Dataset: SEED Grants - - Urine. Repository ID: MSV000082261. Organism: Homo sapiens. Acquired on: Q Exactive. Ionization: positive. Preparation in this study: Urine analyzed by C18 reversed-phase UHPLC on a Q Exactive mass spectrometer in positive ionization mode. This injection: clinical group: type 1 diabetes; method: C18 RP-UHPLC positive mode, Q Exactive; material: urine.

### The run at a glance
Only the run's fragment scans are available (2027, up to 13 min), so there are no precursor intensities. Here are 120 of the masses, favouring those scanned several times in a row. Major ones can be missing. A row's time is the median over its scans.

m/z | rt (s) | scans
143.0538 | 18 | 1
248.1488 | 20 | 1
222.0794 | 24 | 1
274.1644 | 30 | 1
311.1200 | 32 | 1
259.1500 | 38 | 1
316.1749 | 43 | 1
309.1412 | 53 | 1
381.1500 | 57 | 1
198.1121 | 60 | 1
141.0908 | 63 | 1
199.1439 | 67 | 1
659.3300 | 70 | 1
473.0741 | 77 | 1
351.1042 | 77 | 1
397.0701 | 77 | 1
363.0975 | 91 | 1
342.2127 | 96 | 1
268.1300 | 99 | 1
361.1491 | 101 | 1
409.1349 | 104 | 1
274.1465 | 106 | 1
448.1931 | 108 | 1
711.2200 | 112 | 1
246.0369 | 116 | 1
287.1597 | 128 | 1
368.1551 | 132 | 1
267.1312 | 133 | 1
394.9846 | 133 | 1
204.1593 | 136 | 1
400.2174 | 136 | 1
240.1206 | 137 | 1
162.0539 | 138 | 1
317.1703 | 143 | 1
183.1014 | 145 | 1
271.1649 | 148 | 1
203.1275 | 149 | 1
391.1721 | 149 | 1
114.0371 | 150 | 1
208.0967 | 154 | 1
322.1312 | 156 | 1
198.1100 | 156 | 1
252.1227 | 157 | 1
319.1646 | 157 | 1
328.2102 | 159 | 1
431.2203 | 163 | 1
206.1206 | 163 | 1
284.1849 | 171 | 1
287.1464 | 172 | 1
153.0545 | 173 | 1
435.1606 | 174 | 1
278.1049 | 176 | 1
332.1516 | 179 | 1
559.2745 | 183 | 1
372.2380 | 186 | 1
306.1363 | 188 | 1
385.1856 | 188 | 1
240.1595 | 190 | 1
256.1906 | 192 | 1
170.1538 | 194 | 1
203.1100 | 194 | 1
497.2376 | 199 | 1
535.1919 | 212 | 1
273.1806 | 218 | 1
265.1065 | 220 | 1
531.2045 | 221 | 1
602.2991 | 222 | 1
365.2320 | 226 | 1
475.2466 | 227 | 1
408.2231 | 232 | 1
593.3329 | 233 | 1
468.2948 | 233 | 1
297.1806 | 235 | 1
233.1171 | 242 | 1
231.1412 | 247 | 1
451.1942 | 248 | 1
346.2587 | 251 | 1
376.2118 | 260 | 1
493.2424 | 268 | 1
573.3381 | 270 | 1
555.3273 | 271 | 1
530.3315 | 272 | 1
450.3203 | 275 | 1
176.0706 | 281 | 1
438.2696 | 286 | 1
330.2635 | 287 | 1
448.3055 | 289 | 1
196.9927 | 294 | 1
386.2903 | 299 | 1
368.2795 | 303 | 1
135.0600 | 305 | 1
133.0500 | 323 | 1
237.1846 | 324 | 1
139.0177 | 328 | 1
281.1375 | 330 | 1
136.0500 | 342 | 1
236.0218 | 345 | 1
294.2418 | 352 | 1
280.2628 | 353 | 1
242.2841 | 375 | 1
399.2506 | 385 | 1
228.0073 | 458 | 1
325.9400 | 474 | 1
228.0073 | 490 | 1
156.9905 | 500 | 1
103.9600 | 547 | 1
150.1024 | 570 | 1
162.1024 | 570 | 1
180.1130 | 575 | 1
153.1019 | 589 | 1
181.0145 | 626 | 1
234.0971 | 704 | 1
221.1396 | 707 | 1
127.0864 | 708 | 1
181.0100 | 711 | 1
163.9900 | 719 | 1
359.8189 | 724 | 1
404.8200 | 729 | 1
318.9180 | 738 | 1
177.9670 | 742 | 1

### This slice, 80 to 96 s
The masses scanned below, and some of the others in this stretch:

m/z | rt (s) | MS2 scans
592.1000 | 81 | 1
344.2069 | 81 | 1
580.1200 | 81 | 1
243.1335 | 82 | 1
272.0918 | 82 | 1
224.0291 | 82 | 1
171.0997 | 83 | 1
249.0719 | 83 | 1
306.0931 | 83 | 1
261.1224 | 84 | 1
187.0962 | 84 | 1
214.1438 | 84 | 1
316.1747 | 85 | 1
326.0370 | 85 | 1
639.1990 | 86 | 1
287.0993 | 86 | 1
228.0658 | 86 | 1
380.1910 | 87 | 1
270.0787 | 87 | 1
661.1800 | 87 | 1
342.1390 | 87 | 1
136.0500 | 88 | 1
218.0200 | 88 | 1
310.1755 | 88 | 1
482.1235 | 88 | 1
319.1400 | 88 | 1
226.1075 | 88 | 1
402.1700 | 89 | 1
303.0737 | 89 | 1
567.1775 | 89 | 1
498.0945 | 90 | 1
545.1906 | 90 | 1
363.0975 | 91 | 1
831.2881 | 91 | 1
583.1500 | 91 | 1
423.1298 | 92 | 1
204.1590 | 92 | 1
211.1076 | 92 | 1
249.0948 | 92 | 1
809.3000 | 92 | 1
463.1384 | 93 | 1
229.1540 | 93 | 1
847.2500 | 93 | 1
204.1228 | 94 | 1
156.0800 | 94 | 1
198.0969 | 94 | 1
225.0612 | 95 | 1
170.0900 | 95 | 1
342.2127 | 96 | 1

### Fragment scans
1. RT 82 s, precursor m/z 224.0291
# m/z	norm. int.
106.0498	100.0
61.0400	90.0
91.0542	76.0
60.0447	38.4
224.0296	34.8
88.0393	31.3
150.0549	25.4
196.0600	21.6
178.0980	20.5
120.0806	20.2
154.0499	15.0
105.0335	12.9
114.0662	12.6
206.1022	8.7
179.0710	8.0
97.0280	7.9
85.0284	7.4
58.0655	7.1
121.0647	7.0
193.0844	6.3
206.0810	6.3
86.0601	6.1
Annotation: Low-mass fragments fit 88.0393 C3H6NO2+, 85.0284 C4H5O2+, 60.0447 C2H6NO+. No confident formula. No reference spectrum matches.

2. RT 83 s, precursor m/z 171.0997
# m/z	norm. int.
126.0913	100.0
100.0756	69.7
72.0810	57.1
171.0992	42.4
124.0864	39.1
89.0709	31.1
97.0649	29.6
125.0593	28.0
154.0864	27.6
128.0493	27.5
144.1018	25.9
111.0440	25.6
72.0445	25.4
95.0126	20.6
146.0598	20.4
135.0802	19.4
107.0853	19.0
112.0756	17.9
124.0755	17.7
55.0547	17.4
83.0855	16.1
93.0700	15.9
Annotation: Low-mass fragments fit 126.0913 C7H12NO+, 124.0864 C6H10N3+, 112.0756 C6H10NO+, 111.0440 C6H7O2+, 107.0853 C8H11+, 100.0756 C5H10NO+, 97.0649 C6H9O+, 93.0700 C7H9+, 83.0855 C6H11+. No confident formula. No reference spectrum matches.

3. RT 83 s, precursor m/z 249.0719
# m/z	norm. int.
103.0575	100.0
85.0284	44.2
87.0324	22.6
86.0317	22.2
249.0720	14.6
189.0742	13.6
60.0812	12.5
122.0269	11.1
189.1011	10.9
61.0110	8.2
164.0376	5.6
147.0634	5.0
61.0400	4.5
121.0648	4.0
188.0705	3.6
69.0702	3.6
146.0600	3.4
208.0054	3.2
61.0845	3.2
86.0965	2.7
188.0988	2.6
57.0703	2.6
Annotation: Low-mass fragments fit 85.0284 C4H5O2+, 60.0812 C3H10N+. Tentative formulas, best first: C9H17N2O2S2+, score 0.20. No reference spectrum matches.

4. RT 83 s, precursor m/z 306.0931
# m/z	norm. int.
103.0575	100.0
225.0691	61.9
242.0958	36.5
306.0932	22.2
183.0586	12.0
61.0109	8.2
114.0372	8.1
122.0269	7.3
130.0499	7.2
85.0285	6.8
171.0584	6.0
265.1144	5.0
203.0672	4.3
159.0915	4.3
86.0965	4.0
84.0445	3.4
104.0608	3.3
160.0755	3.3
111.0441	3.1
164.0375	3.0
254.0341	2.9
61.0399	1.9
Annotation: Tentative formulas, best first: C11H20N3O3S2+, score 0.85. The first would be C11H19N3O3S2 as [M+H]+. Assuming C11H20N3O3S2+: assigned product ions: 242.0958 C10H16N3O2S+, 225.0691 C10H13N2O2S+, 203.0672 C8H15N2S2+, 183.0586 C8H11N2OS+, 171.0584 C7H11N2OS+, 159.0915 C10H11N2+, 130.0499 C5H8NO3+, 122.0269 C3H8NO2S+, 114.0372 C5H8NS+, 103.0575 C5H11S+, 85.0285 C4H5O2+, 61.0109 C2H5S+. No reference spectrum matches.

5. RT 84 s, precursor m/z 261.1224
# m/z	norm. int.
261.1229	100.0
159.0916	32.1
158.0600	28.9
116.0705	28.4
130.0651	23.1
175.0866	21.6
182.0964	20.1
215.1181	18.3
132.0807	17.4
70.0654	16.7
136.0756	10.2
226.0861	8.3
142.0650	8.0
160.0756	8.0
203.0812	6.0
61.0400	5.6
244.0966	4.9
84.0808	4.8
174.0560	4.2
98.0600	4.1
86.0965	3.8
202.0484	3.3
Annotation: Likely formula C14H16N2O3 ([M+H]+, ion C14H17N2O3+).
Fragment ions: m/z 261.1229 precursor; m/z 244.0966 C14H14NO3+ loss of NH3; m/z 226.0861 C14H12NO2+ loss of H2O + NH3; m/z 215.1181 C13H15N2O+ loss of CH2O2; m/z 203.0812 C11H11N2O2+ loss of C3H6O; m/z 182.0964 C13H12N+ loss of CH5NO3; m/z 175.0866 C10H11N2O+ loss of C4H6O2; m/z 160.0756 C10H10NO+ loss of C4H7NO2; m/z 159.0916 C10H11N2+ loss of C4H6O3; m/z 158.0600 C10H8NO+ loss of C4H9NO2; m/z 142.0650 C10H8N+ loss of C4H9NO3; m/z 136.0756 C8H10NO+ loss of C6H7NO2; m/z 132.0807 C9H10N+ loss of C5H7NO3; m/z 130.0651 C9H8N+ loss of C5H9NO3; m/z 116.0705 C5H10NO2+ loss of C9H7NO; m/z 98.0600 C5H8NO+ loss of C9H9NO2; m/z 86.0965 C5H12N+ loss of C9H5NO3; m/z 84.0808 C5H10N+ loss of C9H7NO3; m/z 70.0654 C4H8N+ loss of C10H9NO3
Candidates for C14H16N2O3 [M+H]+, with the chance of each: 13% CC1(C)NC(C(=O)O)CC12C(O)=Nc1ccccc12 (in silico); 5% CCC1NC(C(=O)O)CC12C(=O)Nc1ccccc12 (in silico); 82% not listed

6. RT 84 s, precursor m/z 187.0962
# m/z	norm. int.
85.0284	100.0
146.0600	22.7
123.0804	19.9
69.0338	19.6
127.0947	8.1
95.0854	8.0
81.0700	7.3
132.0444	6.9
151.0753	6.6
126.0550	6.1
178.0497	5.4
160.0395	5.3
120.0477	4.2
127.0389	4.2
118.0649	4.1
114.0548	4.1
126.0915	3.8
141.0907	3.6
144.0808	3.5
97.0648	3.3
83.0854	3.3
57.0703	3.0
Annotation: Likely formula C9H14O4 ([M+H]+, ion C9H15O4+).
Fragment ions: m/z 151.0753 C9H11O2+ loss of 2 H2O; m/z 127.0389 C6H7O3+ loss of C3H8O; m/z 123.0804 C8H11O+ loss of CH2O2 + H2O; m/z 95.0854 C7H11+ loss of C2H4O4; m/z 85.0284 C4H5O2+ loss of C5H10O2; m/z 81.0700 C6H9+ loss of C3H6O4; m/z 69.0338 C4H5O+ loss of C5H10O3

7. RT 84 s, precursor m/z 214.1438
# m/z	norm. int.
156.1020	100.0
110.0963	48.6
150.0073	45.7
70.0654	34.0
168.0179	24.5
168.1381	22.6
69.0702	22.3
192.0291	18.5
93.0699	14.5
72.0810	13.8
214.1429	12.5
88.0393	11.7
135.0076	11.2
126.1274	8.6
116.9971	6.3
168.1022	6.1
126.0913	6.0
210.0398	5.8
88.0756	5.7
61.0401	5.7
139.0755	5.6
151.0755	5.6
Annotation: Likely formula C11H19NO3 ([M+H]+, ion C11H20NO3+). Class: Carboxylic acids and derivatives.
Fragment ions: m/z 214.1429 precursor; m/z 168.1381 C10H18NO+ loss of CH2O2; m/z 168.1022 C9H14NO2+ loss of C2H6O; m/z 156.1020 C8H14NO2+ loss of C3H6O; m/z 151.0755 C9H11O2+; m/z 139.0755 C8H11O2+ loss of C3H9NO; m/z 126.1274 C8H16N+ loss of C3H4O3; m/z 126.0913 C7H12NO+ loss of C4H8O2; m/z 110.0963 C7H12N+ loss of C4H8O3; m/z 93.0699 C7H9+ loss of C4H11NO3; m/z 88.0756 C4H10NO+ loss of C7H10O2; m/z 88.0393 C3H6NO2+ loss of C8H14O; m/z 72.0810 C4H10N+ loss of C7H10O3; m/z 70.0654 C4H8N+ loss of C7H12O3; m/z 69.0702 C5H9+ loss of C6H11NO3
Candidates for C11H19NO3 [M+H]+, with the chance of each: 15% CC(=O)CC(C)NC1(C(=O)O)CCCC1 (in silico); 85% not listed

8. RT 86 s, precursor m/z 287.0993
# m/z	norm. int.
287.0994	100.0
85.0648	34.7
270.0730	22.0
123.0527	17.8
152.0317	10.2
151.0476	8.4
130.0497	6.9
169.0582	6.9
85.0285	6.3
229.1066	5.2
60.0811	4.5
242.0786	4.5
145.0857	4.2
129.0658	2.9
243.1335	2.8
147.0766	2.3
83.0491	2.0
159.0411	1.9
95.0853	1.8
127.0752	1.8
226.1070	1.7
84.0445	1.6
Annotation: [M+Na]+ of C13H16N2O4; best candidate, uncertain: Phenylacetylglutamine, NC(=O)CCC(NC(=O)Cc1ccccc1)C(=O)O. Class: Carboxylic acids and derivatives.
Fragment ions: m/z 287.0994 precursor; m/z 270.0730 C13H13NNaO4+ loss of NH3; m/z 242.0786 C12H13NNaO3+ loss of CH3NO; m/z 229.1066 C12H16NNaO2+•; m/z 169.0582 C5H10N2NaO3+ loss of C8H6O; m/z 159.0411 C8H8NaO2+ loss of C5H8N2O2; m/z 152.0317 C5H7NNaO3+ loss of C8H9NO; m/z 151.0476 C5H8N2NaO2+ loss of C8H8O2; m/z 147.0766 C5H11N2O3+ loss of C8H5NaO; m/z 145.0857 C7H13O3+ loss of C6H3N2NaO; m/z 130.0497 C5H8NO3+ loss of C8H8NNaO; m/z 129.0658 C5H9N2O2+ loss of C8H7NaO2; m/z 127.0752 C7H11O2+ loss of C6H5N2NaO2; m/z 123.0527 C4H8N2NaO+ loss of C9H8O3; m/z 95.0853 C7H11+ loss of C6H5N2NaO4; m/z 85.0648 C5H9O+; m/z 85.0285 C4H5O2+; m/z 84.0445 C4H6NO+; m/z 83.0491 C5H7O+; m/z 60.0811 C3H10N+
Candidates for C13H16N2O4 [M+Na]+, with the chance of each: 65% Phenylacetylglutamine, NC(=O)CCC(NC(=O)Cc1ccccc1)C(=O)O; 35% not listed

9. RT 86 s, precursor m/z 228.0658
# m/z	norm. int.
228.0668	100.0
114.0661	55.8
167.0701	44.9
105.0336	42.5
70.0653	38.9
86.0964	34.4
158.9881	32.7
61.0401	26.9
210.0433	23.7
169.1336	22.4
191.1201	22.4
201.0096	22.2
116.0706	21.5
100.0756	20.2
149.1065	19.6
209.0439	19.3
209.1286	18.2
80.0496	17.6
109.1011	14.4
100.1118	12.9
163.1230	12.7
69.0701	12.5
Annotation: Tentative composition C8H15NNaO3S+. Another ion of the same compound would help confirm this.

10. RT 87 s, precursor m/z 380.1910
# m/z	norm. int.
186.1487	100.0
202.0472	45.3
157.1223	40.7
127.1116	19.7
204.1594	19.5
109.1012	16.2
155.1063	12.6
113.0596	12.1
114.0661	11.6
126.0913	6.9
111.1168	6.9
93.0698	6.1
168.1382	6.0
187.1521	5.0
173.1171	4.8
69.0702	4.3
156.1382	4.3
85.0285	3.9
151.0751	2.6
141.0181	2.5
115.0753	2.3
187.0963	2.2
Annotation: Likely formula C16H29NO9 ([M+H]+, ion C16H30NO9+).
Fragment ions: m/z 204.1594 C10H22NO3+ loss of C6H8O6; m/z 202.0472 C8H10O6+•; m/z 186.1487 C10H20NO2+ loss of C6H10O7; m/z 173.1171 C9H17O3+; m/z 168.1382 C10H18NO+; m/z 157.1223 C9H17O2+; m/z 156.1382 C9H18NO+; m/z 155.1063 C9H15O2+; m/z 127.1116 C8H15O+; m/z 126.0913 C7H12NO+; m/z 113.0596 C6H9O2+; m/z 111.1168 C8H15+; m/z 109.1012 C8H13+; m/z 93.0698 C7H9+; m/z 69.0702 C5H9+

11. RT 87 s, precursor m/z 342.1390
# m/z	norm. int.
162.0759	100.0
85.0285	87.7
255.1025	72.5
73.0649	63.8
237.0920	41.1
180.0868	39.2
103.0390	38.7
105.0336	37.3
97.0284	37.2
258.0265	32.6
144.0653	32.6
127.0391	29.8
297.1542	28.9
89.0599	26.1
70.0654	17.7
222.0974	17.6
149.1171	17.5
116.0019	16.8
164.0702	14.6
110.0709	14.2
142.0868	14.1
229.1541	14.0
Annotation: Tentative composition C12H24NO10+.
Fragment ions: m/z 222.0974 C8H16NO6+ loss of C4H8O4; m/z 180.0868 C6H14NO5+ loss of C6H10O5; m/z 164.0702 C9H10NO2+; m/z 162.0759 C6H12NO4+ loss of C6H12O6; m/z 149.1171 C7H17O3+ loss of C5H7NO7; m/z 144.0653 C6H10NO3+ loss of C6H14O7; m/z 142.0868 C7H12NO2+; m/z 127.0391 C6H7O3+; m/z 105.0336 C7H5O+; m/z 103.0390 C4H7O3+; m/z 97.0284 C5H5O2+; m/z 89.0599 C4H9O2+; m/z 85.0285 C4H5O2+; m/z 73.0649 C4H9O+; m/z 70.0654 C4H8N+
Candidates for C12H23NO10 [M+H]+, with the chance of each: 25% Trehalosamine, NC1C(OC2OC(CO)C(O)C(O)C2O)OC(CO)C(O)C1O; 6% 3-trehalosamine, NC1C(O)C(CO)OC(OC2OC(CO)C(O)C(O)C2O)C1O; 6% NC1C(O)C(CO)OC(OC2(CO)OC(CO)C(O)C2O)C1O; 4% lactosamine, NC(C=O)C(O)C(O)C(CO)OC1OC(CO)C(O)C(O)C1O; 3% NC(C=O)C(O)C(OC1OC(CO)C(O)C(O)C1O)C(O)CO; 56% not listed

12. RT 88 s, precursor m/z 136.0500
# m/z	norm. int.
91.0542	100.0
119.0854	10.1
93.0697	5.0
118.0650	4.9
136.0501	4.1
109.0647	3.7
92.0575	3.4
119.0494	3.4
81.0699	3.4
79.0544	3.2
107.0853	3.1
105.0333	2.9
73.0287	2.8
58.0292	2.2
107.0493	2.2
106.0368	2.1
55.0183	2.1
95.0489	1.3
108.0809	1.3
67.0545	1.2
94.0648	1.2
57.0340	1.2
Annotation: Low-mass fragments fit 91.0542 C7H7+. No confident formula. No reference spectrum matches.

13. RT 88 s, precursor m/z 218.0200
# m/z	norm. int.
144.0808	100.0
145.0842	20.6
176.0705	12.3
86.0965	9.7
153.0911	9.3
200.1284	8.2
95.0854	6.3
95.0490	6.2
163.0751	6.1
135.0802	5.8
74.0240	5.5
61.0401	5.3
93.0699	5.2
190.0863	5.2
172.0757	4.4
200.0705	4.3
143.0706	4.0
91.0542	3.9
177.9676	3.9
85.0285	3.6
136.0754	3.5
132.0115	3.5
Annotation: Low-mass fragments fit 95.0490 C6H7O+, 74.0240 C2H4NO2+. No confident formula. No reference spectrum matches.

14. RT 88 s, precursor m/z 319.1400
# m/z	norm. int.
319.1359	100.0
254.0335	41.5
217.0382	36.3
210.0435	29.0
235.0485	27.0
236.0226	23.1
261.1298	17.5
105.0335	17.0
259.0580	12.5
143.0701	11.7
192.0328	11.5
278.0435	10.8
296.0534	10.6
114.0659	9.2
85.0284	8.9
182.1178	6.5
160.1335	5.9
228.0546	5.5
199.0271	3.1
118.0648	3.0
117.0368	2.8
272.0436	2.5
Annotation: Low-mass fragments fit 160.1335 C8H18NO2+, 143.0701 C7H11O3+, 118.0648 C8H8N+, 114.0659 C4H8N3O+, 85.0284 C4H5O2+. No confident formula. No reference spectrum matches.

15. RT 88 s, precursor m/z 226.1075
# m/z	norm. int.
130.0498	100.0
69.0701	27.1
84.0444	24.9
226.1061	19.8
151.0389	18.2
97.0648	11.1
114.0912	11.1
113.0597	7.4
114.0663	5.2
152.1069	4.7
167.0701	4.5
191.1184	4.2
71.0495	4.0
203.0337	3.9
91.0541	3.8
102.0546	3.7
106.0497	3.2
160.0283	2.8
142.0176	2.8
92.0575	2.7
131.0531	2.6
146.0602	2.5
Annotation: Composition C11H16NO4+; not identified further. Class: Carboxylic acids and derivatives.
Fragment ions: m/z 226.1061 precursor; m/z 167.0701 C9H11O3+ loss of C2H5NO; m/z 152.1069 C9H14NO+ loss of C2H2O3; m/z 151.0389 C8H7O3+ loss of C3H9NO; m/z 130.0498 C5H8NO3+ loss of C6H8O; m/z 114.0912 C6H12NO+ loss of C5H4O3; m/z 113.0597 C6H9O2+ loss of C5H7NO2; m/z 97.0648 C6H9O+ loss of C5H7NO3; m/z 84.0444 C4H6NO+ loss of C7H10O3; m/z 69.0701 C5H9+ loss of C6H7NO4

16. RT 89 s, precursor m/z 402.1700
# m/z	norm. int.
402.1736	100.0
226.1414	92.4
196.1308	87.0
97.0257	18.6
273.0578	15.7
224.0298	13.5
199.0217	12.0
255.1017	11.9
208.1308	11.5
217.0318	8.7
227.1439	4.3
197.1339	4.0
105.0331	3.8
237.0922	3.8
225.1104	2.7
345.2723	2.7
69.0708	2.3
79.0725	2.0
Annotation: No confident formula. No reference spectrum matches.

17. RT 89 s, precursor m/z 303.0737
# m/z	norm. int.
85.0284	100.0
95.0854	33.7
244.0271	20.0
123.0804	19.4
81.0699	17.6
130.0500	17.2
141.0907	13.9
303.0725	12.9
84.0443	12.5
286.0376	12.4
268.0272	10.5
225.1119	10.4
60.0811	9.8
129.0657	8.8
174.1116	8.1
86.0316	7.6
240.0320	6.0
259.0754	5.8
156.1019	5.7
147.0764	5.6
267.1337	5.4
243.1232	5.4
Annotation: Appears at about the same time as scan 8, and together they fit one molecule, C13H16N2O4, as [M+Na]+ there and [M+K]+ here. Going by this scan only: Low-mass fragments fit 156.1019 C8H14NO2+, 147.0764 C5H11N2O3+, 130.0500 C5H8NO3+, 129.0657 C5H9N2O2+, 123.0804 C8H11O+, 95.0854 C7H11+, 85.0284 C4H5O2+, 84.0443 C4H6NO+, 81.0699 C6H9+, 60.0811 C3H10N+. No confident formula. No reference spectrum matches.

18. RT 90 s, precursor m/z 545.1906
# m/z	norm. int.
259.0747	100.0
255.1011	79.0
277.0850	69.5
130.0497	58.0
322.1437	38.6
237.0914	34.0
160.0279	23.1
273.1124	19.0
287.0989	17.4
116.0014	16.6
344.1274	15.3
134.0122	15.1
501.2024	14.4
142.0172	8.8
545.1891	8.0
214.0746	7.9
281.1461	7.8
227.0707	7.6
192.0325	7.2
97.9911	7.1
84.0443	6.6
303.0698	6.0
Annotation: Mass differences fit CO2 to 501.2024. Low-mass fragments fit 130.0497 C5H8NO3+, 84.0443 C4H6NO+. No confident formula. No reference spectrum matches.

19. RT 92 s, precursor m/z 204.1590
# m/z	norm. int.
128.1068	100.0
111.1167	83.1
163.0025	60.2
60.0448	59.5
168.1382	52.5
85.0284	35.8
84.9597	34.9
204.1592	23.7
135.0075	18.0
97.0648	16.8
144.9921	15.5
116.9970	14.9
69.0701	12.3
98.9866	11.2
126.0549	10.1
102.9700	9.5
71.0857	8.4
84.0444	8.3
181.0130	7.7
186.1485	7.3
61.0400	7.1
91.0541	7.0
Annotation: Likely formula C10H21NO3 ([M+H]+, ion C10H22NO3+).
Fragment ions: m/z 204.1592 precursor; m/z 186.1485 C10H20NO2+ loss of H2O; m/z 168.1382 C10H18NO+ loss of 2 H2O; m/z 128.1068 C7H14NO+ loss of C3H8O2; m/z 111.1167 C8H15+ loss of C2H7NO3; m/z 97.0648 C6H9O+; m/z 91.0541 C7H7+; m/z 85.0284 C4H5O2+; m/z 84.0444 C4H6NO+; m/z 71.0857 C5H11+ loss of C5H11NO3; m/z 69.0701 C5H9+ loss of C5H13NO3; m/z 60.0448 C2H6NO+ loss of C8H16O2

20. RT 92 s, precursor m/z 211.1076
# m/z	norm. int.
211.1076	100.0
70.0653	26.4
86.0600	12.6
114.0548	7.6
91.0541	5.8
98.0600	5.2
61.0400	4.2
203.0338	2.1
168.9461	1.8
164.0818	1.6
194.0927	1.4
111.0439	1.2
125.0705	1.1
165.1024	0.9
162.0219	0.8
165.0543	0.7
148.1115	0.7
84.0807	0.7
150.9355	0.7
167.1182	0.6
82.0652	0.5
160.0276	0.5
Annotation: Composition C10H15N2O3+; not identified further. Class: Carboxylic acids and derivatives.
Fragment ions: m/z 211.1076 precursor; m/z 125.0705 C6H9N2O+ loss of C4H6O2; m/z 114.0548 C5H8NO2+ loss of C5H7NO; m/z 111.0439 C6H7O2+ loss of C4H8N2O; m/z 98.0600 C5H8NO+ loss of C5H7NO2; m/z 91.0541 C7H7+ loss of C3H8N2O3; m/z 86.0600 C4H8NO+ loss of C6H7NO2; m/z 70.0653 C4H8N+ loss of C6H7NO3
Candidates for C10H14N2O3 [M+H]+, with the chance of each: 28% Cyclic-Pro-hyp, O=C1C2CC(O)CN2C(=O)C2CCCN12; 4% Pelopurin A, O=C1C2CCCN2C(=O)C2(O)CCCN12; 4% O=C1C2C(O)CCN2C(=O)C2CCCN12 (in silico); 64% not listed

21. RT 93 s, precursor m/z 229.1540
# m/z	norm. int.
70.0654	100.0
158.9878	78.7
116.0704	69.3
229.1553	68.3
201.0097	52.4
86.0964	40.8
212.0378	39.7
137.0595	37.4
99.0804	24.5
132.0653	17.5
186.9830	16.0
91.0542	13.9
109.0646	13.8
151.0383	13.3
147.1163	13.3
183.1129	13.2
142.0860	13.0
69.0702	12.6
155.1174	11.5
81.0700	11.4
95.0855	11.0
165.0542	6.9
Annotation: Likely formula C11H20N2O3 ([M+H]+, ion C11H21N2O3+). Class: Carboxylic acids and derivatives.
Fragment ions: m/z 229.1553 precursor; m/z 183.1129 C9H15N2O2+ loss of C2H6O; m/z 155.1174 C8H15N2O+ loss of C3H6O2; m/z 142.0860 C7H12NO2+ loss of C4H9NO; m/z 137.0595 C8H9O2+; m/z 132.0653 C5H10NO3+ loss of C6H11N; m/z 116.0704 C5H10NO2+ loss of C6H11NO; m/z 109.0646 C7H9O+ loss of C4H12N2O2; m/z 99.0804 C6H11O+ loss of C5H10N2O2; m/z 95.0855 C7H11+ loss of C4H10N2O3; m/z 91.0542 C7H7+; m/z 86.0964 C5H12N+ loss of C6H9NO3; m/z 81.0700 C6H9+ loss of C5H12N2O3; m/z 70.0654 C4H8N+ loss of C7H13NO3; m/z 69.0702 C5H9+ loss of C6H12N2O3

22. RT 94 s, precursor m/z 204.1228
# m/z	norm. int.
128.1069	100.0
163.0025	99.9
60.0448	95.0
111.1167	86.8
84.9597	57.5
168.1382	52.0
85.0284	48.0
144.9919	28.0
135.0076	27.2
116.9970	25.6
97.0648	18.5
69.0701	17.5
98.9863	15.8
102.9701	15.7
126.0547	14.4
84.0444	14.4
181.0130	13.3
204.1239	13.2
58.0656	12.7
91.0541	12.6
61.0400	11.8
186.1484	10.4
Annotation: Tentative composition C9H18NO4+.
Fragment ions: m/z 204.1239 precursor; m/z 128.1069 C7H14NO+ loss of C2H4O3; m/z 126.0547 C6H8NO2+; m/z 111.1167 C8H15+ loss of CH3NO4; m/z 97.0648 C6H9O+ loss of C3H9NO3; m/z 91.0541 C7H7+; m/z 85.0284 C4H5O2+ loss of C5H13NO2; m/z 84.0444 C4H6NO+ loss of C5H12O3; m/z 69.0701 C5H9+ loss of C4H9NO4; m/z 60.0448 C2H6NO+ loss of C7H12O3; m/z 58.0656 C3H8N+ loss of C6H10O4

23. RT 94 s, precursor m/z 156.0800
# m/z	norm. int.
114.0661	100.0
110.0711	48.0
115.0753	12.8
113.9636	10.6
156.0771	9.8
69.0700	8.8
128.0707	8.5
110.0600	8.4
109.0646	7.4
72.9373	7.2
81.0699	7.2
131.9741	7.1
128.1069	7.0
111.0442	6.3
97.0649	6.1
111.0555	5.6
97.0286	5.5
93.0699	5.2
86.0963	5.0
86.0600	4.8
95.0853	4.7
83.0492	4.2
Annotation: Low-mass fragments fit 115.0753 C6H11O2+, 111.0442 C6H7O2+, 97.0649 C6H9O+, 97.0286 C5H5O2+, 93.0699 C7H9+, 81.0699 C6H9+. No confident formula. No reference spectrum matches.

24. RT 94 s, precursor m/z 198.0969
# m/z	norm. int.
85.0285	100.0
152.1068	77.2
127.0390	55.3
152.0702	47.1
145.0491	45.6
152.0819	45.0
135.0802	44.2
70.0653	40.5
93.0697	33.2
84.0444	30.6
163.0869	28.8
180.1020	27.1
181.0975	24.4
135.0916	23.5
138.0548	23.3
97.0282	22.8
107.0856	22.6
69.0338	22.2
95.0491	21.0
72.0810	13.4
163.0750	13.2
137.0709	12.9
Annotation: Composition C6H16NO6+; not identified further.

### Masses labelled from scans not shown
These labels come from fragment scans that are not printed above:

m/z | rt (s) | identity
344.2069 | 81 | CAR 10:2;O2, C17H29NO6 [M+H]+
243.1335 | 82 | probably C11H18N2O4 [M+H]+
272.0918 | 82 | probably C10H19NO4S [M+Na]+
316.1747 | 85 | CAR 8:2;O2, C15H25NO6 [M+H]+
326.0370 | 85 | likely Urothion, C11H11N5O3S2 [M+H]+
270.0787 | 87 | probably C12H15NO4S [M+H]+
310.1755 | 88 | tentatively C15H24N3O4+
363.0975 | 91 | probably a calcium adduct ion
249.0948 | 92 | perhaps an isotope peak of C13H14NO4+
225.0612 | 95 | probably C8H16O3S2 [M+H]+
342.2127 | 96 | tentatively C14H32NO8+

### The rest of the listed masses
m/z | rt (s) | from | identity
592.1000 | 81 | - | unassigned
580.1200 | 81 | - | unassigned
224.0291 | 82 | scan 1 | unassigned
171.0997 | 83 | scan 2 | unassigned
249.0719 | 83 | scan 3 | unassigned
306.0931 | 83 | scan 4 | unassigned
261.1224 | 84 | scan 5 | probably C14H16N2O3 [M+H]+
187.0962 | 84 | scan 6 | probably C9H14O4 [M+H]+
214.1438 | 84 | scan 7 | probably C11H19NO3 [M+H]+
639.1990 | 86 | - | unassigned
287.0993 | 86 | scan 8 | tentatively Phenylacetylglutamine, C13H16N2O4 [M+Na]+
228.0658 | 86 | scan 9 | tentatively C8H15NNaO3S+
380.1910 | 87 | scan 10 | probably C16H29NO9 [M+H]+
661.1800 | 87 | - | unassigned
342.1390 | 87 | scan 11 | tentatively C12H24NO10+
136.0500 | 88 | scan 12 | unassigned
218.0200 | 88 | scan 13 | unassigned
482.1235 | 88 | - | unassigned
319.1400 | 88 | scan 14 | unassigned
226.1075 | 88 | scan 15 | C11H16NO4+
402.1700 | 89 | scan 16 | unassigned
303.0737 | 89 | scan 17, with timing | probably [M+K]+ of the molecule that gives 287.0993 (tentatively Phenylacetylglutamine)
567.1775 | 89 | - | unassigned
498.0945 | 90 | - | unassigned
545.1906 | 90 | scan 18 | unassigned
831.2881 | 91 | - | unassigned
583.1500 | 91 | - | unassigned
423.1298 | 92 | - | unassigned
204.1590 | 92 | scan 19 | probably C10H21NO3 [M+H]+
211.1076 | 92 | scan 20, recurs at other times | C10H15N2O3+ (perhaps background, or a peak's tail)
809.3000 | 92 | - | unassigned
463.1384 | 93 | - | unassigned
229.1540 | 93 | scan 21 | probably C11H20N2O3 [M+H]+
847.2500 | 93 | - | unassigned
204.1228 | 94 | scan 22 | tentatively C9H18NO4+
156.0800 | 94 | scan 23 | unassigned
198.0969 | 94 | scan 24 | probably C6H16NO6+
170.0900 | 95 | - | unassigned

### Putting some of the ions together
- At 86 s, 2 masses probably come from one molecule, tentatively Phenylacetylglutamine (C13H16N2O4): 287.0993 [M+Na]+ and 303.0737 [M+K]+.